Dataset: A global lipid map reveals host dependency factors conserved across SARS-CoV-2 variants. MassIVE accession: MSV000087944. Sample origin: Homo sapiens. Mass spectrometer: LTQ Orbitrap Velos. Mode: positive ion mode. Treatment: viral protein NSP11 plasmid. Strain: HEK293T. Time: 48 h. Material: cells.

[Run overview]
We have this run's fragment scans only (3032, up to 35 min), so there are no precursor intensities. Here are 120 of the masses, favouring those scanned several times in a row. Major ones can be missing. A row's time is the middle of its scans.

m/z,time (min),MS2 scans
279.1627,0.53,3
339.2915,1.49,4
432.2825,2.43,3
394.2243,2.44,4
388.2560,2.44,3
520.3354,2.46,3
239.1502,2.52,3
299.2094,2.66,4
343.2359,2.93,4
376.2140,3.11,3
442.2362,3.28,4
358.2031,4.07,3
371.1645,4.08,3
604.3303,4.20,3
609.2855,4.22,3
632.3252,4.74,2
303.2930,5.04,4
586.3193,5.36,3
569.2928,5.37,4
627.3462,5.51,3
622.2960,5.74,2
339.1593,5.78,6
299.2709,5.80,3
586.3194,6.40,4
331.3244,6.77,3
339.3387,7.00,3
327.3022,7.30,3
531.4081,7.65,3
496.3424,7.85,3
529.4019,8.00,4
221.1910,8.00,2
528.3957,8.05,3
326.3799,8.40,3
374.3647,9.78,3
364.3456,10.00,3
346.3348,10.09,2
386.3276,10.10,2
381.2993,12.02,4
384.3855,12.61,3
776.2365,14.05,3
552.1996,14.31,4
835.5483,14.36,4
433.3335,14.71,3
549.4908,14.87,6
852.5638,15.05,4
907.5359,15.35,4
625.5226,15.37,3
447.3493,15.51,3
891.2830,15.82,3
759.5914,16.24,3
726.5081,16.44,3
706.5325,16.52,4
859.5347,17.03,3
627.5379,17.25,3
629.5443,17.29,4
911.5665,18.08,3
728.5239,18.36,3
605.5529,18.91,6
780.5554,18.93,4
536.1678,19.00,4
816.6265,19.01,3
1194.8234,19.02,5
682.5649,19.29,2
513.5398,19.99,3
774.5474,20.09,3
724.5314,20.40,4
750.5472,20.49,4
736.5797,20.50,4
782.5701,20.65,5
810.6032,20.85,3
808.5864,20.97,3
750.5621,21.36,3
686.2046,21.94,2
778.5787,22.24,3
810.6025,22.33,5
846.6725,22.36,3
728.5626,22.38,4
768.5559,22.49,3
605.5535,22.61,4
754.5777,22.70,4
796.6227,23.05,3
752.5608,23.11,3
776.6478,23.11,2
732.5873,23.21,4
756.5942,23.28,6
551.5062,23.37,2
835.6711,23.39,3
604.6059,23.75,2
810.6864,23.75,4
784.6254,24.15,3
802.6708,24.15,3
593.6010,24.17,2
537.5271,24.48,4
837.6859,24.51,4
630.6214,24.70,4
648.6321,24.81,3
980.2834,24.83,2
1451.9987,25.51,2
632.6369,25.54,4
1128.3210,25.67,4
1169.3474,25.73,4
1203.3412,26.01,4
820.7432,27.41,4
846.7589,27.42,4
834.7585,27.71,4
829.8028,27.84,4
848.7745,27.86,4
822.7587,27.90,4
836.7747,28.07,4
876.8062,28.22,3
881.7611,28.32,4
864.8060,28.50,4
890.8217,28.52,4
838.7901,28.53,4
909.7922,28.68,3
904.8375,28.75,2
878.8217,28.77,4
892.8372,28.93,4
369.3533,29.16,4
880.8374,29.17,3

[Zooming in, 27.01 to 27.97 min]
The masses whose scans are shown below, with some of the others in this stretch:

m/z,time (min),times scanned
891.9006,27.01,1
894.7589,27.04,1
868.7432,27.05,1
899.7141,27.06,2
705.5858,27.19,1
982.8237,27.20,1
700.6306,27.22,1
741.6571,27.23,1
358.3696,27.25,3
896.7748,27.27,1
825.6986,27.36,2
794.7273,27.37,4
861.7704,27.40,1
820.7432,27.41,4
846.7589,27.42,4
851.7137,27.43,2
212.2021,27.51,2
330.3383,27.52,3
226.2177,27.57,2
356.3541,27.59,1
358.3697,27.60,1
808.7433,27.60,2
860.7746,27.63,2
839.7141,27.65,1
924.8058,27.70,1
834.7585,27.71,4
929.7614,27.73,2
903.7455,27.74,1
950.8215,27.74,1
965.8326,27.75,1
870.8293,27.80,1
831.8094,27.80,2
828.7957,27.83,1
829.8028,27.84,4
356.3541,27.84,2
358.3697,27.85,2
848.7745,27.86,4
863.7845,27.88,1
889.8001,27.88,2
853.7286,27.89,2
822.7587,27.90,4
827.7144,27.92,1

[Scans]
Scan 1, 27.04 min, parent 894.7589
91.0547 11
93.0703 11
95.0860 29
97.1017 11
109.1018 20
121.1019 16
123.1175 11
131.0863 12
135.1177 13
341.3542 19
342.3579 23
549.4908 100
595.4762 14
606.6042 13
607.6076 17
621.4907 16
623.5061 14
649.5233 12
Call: [M+NH4]+ of TG 54:7, C57H96O6 (rule-based lipid annotation). Only the total of carbons and double bonds is known.
Annotated peaks: 649.5233 C43H69O4+; 623.5061 C41H67O4+; 621.4907 C41H65O4+; 607.6076 C40H79O3+; 595.4762 C39H63O4+; 549.4908 C35H65O4+; 135.1177 C10H15+; 131.0863 C10H11+; 123.1175 C9H15+; 121.1019 C9H13+; 109.1018 C8H13+; 97.1017 C7H13+; 95.0860 C7H11+; 93.0703 C7H9+; 91.0547 C7H7+

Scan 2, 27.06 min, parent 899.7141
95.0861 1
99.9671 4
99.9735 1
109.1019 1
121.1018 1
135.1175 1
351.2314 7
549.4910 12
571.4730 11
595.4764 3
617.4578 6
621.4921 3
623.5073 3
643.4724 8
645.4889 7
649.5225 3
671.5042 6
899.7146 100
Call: Comes out with scan 1, and together they fit one molecule, C57H96O6, as [M+NH4]+ there and [M+Na]+ here. That would make the ion C57H96NaO6+.
Annotated peaks: 899.7146 C57H96NaO6+ precursor; 671.5042 C43H68NaO4+; 649.5225 C43H69O4+; 645.4889 C41H66NaO4+; 643.4724 C41H64NaO4+; 623.5073 C41H67O4+; 621.4921 C41H65O4+; 617.4578 C39H62NaO4+; 595.4764 C39H63O4+; 571.4730 C35H64NaO4+; 549.4910 C35H65O4+; 351.2314 C22H32NaO2+; 135.1175 C10H15+; 121.1018 C9H13+; 109.1019 C8H13+; 95.0861 C7H11+

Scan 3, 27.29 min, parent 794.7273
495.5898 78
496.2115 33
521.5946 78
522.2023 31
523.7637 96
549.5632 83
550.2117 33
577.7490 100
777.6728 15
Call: Best ion formula, uncertain: C49H96NO6+. Much of the strong signal is not assigned to this ion.

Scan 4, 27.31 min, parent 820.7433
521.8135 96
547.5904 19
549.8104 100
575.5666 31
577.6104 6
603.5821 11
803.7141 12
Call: Ion formula C51H98NO6+; adduct and structure open. A better scan would help confirm this. Much of the strong signal is not assigned to this ion.

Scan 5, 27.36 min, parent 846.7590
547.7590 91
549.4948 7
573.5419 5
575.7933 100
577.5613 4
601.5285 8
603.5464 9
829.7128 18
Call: Ion formula C53H100NO6+; adduct and structure open. A better scan would help confirm this.

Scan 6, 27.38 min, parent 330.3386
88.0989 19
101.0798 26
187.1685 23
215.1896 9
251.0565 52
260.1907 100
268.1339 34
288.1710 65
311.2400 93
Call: Best ion formula, uncertain: C20H44NO2+. Much of the strong signal is not assigned to this ion.

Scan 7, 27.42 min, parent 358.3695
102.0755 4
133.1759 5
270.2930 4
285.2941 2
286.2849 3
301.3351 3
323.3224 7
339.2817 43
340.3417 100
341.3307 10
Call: Best ion formula, uncertain: C22H48NO2+. A better scan would help confirm this.

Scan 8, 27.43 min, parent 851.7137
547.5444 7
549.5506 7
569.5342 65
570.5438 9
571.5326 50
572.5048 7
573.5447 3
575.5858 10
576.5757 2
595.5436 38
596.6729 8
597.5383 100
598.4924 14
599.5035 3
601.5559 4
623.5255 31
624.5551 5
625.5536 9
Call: Ion formula C53H96NaO6+; adduct and structure open. A better scan would help confirm this.

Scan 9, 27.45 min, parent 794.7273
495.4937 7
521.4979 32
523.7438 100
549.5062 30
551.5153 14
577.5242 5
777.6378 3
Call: Best ion formula, uncertain: C49H96NO6+. Much of the strong signal is not assigned to this ion.

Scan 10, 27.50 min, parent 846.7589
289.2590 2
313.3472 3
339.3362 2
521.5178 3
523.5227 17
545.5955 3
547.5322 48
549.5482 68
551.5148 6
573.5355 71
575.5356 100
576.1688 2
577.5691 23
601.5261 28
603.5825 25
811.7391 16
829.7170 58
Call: Best ion formula, uncertain: C53H100NO6+.

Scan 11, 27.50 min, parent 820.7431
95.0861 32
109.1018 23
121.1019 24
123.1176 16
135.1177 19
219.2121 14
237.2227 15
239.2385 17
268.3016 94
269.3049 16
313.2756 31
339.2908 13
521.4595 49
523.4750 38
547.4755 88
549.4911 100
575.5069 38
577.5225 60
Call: Ion formula C51H98NO6+; adduct and structure open. (p = 1.00). Likely class: Glycerolipids.
Annotated peaks: 577.5225 C37H69O4+; 575.5069 C37H67O4+; 549.4911 C35H65O4+; 547.4755 C35H63O4+; 523.4750 C33H63O4+; 521.4595 C33H61O4+; 339.2908 C21H39O3+; 313.2756 C19H37O3+; 268.3016 C18H38N+; 239.2385 C16H31O+; 237.2227 C16H29O+; 219.2121 C16H27+; 135.1177 C10H15+; 123.1176 C9H15+; 121.1019 C9H13+; 109.1018 C8H13+; 95.0861 C7H11+

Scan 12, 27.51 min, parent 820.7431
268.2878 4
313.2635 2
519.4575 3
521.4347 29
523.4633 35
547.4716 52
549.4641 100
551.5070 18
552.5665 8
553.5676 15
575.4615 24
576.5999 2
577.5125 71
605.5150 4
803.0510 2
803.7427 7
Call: Best ion formula, uncertain: C51H98NO6+. Much of the strong signal is not assigned to this ion.

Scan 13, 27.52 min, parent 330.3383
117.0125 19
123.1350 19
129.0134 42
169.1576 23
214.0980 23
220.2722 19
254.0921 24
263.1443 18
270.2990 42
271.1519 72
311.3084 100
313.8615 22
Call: Best ion formula, uncertain: C20H44NO2+. Much of the strong signal is not assigned to this ion.

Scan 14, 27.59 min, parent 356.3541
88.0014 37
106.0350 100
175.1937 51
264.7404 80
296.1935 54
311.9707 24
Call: Best ion formula, uncertain: C22H46NO2+. Much of the strong signal is not assigned to this ion.

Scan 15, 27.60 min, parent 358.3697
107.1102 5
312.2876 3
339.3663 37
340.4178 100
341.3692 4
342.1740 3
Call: Best ion formula, uncertain: C22H48NO2+.

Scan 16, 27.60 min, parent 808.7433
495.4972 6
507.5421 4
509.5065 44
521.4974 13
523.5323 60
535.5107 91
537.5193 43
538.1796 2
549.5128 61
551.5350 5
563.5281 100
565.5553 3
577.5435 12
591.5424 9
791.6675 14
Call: Best ion formula, uncertain: C50H98NO6+.

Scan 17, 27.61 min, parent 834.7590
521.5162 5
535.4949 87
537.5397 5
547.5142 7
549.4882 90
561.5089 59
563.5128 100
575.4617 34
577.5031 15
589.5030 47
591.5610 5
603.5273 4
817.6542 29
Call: Ion formula C52H100NO6+; adduct and structure open.

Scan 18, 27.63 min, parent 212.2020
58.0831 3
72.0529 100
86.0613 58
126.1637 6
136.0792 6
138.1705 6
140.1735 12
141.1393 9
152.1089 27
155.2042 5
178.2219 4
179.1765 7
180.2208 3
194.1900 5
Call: Ion formula C13H26NO+; adduct and structure open. A better scan would help confirm this. Much of the strong signal is not assigned to this ion.

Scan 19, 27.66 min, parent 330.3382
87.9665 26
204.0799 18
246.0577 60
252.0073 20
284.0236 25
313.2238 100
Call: Best ion formula, uncertain: C20H44NO2+. Much of the strong signal is not assigned to this ion.

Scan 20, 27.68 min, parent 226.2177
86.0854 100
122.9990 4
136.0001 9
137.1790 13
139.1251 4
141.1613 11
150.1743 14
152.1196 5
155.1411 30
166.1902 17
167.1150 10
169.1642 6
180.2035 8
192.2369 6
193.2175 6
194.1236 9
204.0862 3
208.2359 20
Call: Best ion formula, uncertain: C14H28NO+. A better scan would help confirm this. Much of the strong signal is not assigned to this ion.

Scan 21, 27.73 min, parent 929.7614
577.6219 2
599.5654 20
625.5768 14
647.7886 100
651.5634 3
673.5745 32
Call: Ion formula C59H102NaO6+; adduct and structure open. A better scan would help confirm this.

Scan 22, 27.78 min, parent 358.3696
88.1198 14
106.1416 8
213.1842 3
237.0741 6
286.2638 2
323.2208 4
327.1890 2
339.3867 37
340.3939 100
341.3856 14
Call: Best ion formula, uncertain: C22H48NO2+. A better scan would help confirm this. Much of the strong signal is not assigned to this ion.

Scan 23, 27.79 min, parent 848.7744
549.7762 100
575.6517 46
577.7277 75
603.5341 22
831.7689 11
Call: Best ion formula, uncertain: C53H102NO6+.

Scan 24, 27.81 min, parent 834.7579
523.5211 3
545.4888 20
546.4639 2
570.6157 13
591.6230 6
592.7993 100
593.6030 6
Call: Best ion formula, uncertain: C52H100NO6+. A better scan would help confirm this. Much of the strong signal is not assigned to this ion.

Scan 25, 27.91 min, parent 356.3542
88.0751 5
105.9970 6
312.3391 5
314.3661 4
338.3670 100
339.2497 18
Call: Best ion formula, uncertain: C22H46NO2+. Much of the strong signal is not assigned to this ion.

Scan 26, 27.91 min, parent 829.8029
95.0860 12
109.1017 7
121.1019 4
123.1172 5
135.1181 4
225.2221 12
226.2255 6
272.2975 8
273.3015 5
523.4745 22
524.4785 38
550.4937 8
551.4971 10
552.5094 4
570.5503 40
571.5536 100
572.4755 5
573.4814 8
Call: By mass alone: 109.1017 C8H13+, 95.0860 C7H11+. No formula scored well. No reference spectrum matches.

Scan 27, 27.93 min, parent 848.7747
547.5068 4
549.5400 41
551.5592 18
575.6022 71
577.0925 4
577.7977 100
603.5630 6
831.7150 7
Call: Best ion formula, uncertain: C53H102NO6+.

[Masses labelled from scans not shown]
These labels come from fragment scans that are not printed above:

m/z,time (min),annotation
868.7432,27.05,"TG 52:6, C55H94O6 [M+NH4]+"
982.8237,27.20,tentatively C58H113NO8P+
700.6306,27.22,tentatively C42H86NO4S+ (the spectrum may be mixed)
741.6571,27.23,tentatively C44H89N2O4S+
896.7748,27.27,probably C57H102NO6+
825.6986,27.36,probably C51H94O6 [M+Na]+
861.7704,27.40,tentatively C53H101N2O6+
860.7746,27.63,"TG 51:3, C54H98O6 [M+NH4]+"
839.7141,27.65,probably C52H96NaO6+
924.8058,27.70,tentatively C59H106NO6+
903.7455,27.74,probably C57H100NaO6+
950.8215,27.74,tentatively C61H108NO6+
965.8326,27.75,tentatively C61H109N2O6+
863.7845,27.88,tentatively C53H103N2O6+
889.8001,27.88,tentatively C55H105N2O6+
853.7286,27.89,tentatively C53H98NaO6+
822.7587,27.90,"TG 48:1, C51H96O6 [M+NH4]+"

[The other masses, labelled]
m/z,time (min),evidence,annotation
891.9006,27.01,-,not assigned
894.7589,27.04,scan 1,"TG 54:7, C57H96O6 [M+NH4]+"
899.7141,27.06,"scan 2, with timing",probably [M+Na]+ of the molecule that gives 894.7589 (TG 54:7)
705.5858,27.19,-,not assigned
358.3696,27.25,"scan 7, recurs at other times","tentatively C22H48NO2+ (perhaps background, or a peak's tail)"
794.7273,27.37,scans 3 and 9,tentatively C49H96NO6+ (the spectrum may be mixed)
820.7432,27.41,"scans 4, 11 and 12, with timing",probably [M+NH4]+ of the molecule that gives 825.6986 (C51H94O6)
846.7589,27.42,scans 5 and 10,probably C53H100NO6+
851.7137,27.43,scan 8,probably C53H96NaO6+
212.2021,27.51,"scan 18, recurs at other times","probably C13H26NO+ (the spectrum may be mixed) (perhaps background, or a peak's tail)"
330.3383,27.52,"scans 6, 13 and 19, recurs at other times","tentatively C20H44NO2+ (the spectrum may be mixed) (perhaps background, or a peak's tail)"
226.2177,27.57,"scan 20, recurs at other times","tentatively C14H28NO+ (the spectrum may be mixed) (perhaps background, or a peak's tail)"
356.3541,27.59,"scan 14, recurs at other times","tentatively C22H46NO2+ (the spectrum may be mixed) (perhaps background, or a peak's tail)"
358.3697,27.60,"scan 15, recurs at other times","tentatively C22H48NO2+ (perhaps background, or a peak's tail)"
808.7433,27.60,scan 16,tentatively C50H98NO6+
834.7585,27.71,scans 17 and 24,probably C52H100NO6+
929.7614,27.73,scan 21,probably C59H102NaO6+
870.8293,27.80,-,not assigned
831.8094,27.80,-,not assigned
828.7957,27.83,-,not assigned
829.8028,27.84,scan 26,not assigned
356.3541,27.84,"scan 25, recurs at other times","tentatively C22H46NO2+ (the spectrum may be mixed) (perhaps background, or a peak's tail)"
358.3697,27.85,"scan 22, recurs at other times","tentatively C22H48NO2+ (the spectrum may be mixed) (perhaps background, or a peak's tail)"
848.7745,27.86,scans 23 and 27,tentatively C53H102NO6+
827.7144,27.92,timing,probably [M+Na]+ of the molecule that gives 822.7587 (TG 48:1)

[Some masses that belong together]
- At 27.04 min, 2 masses probably come from one molecule, TG 54:7 (C57H96O6): 894.7589 [M+NH4]+ and 899.7141 [M+Na]+.
- At 27.36 min, 2 masses probably come from one molecule, C51H94O6: 825.6986 [M+Na]+ and 820.7432 [M+NH4]+.
- At 27.90 min, 2 masses probably come from one molecule, TG 48:1 (C51H96O6): 822.7587 [M+NH4]+ and 827.7144 [M+Na]+.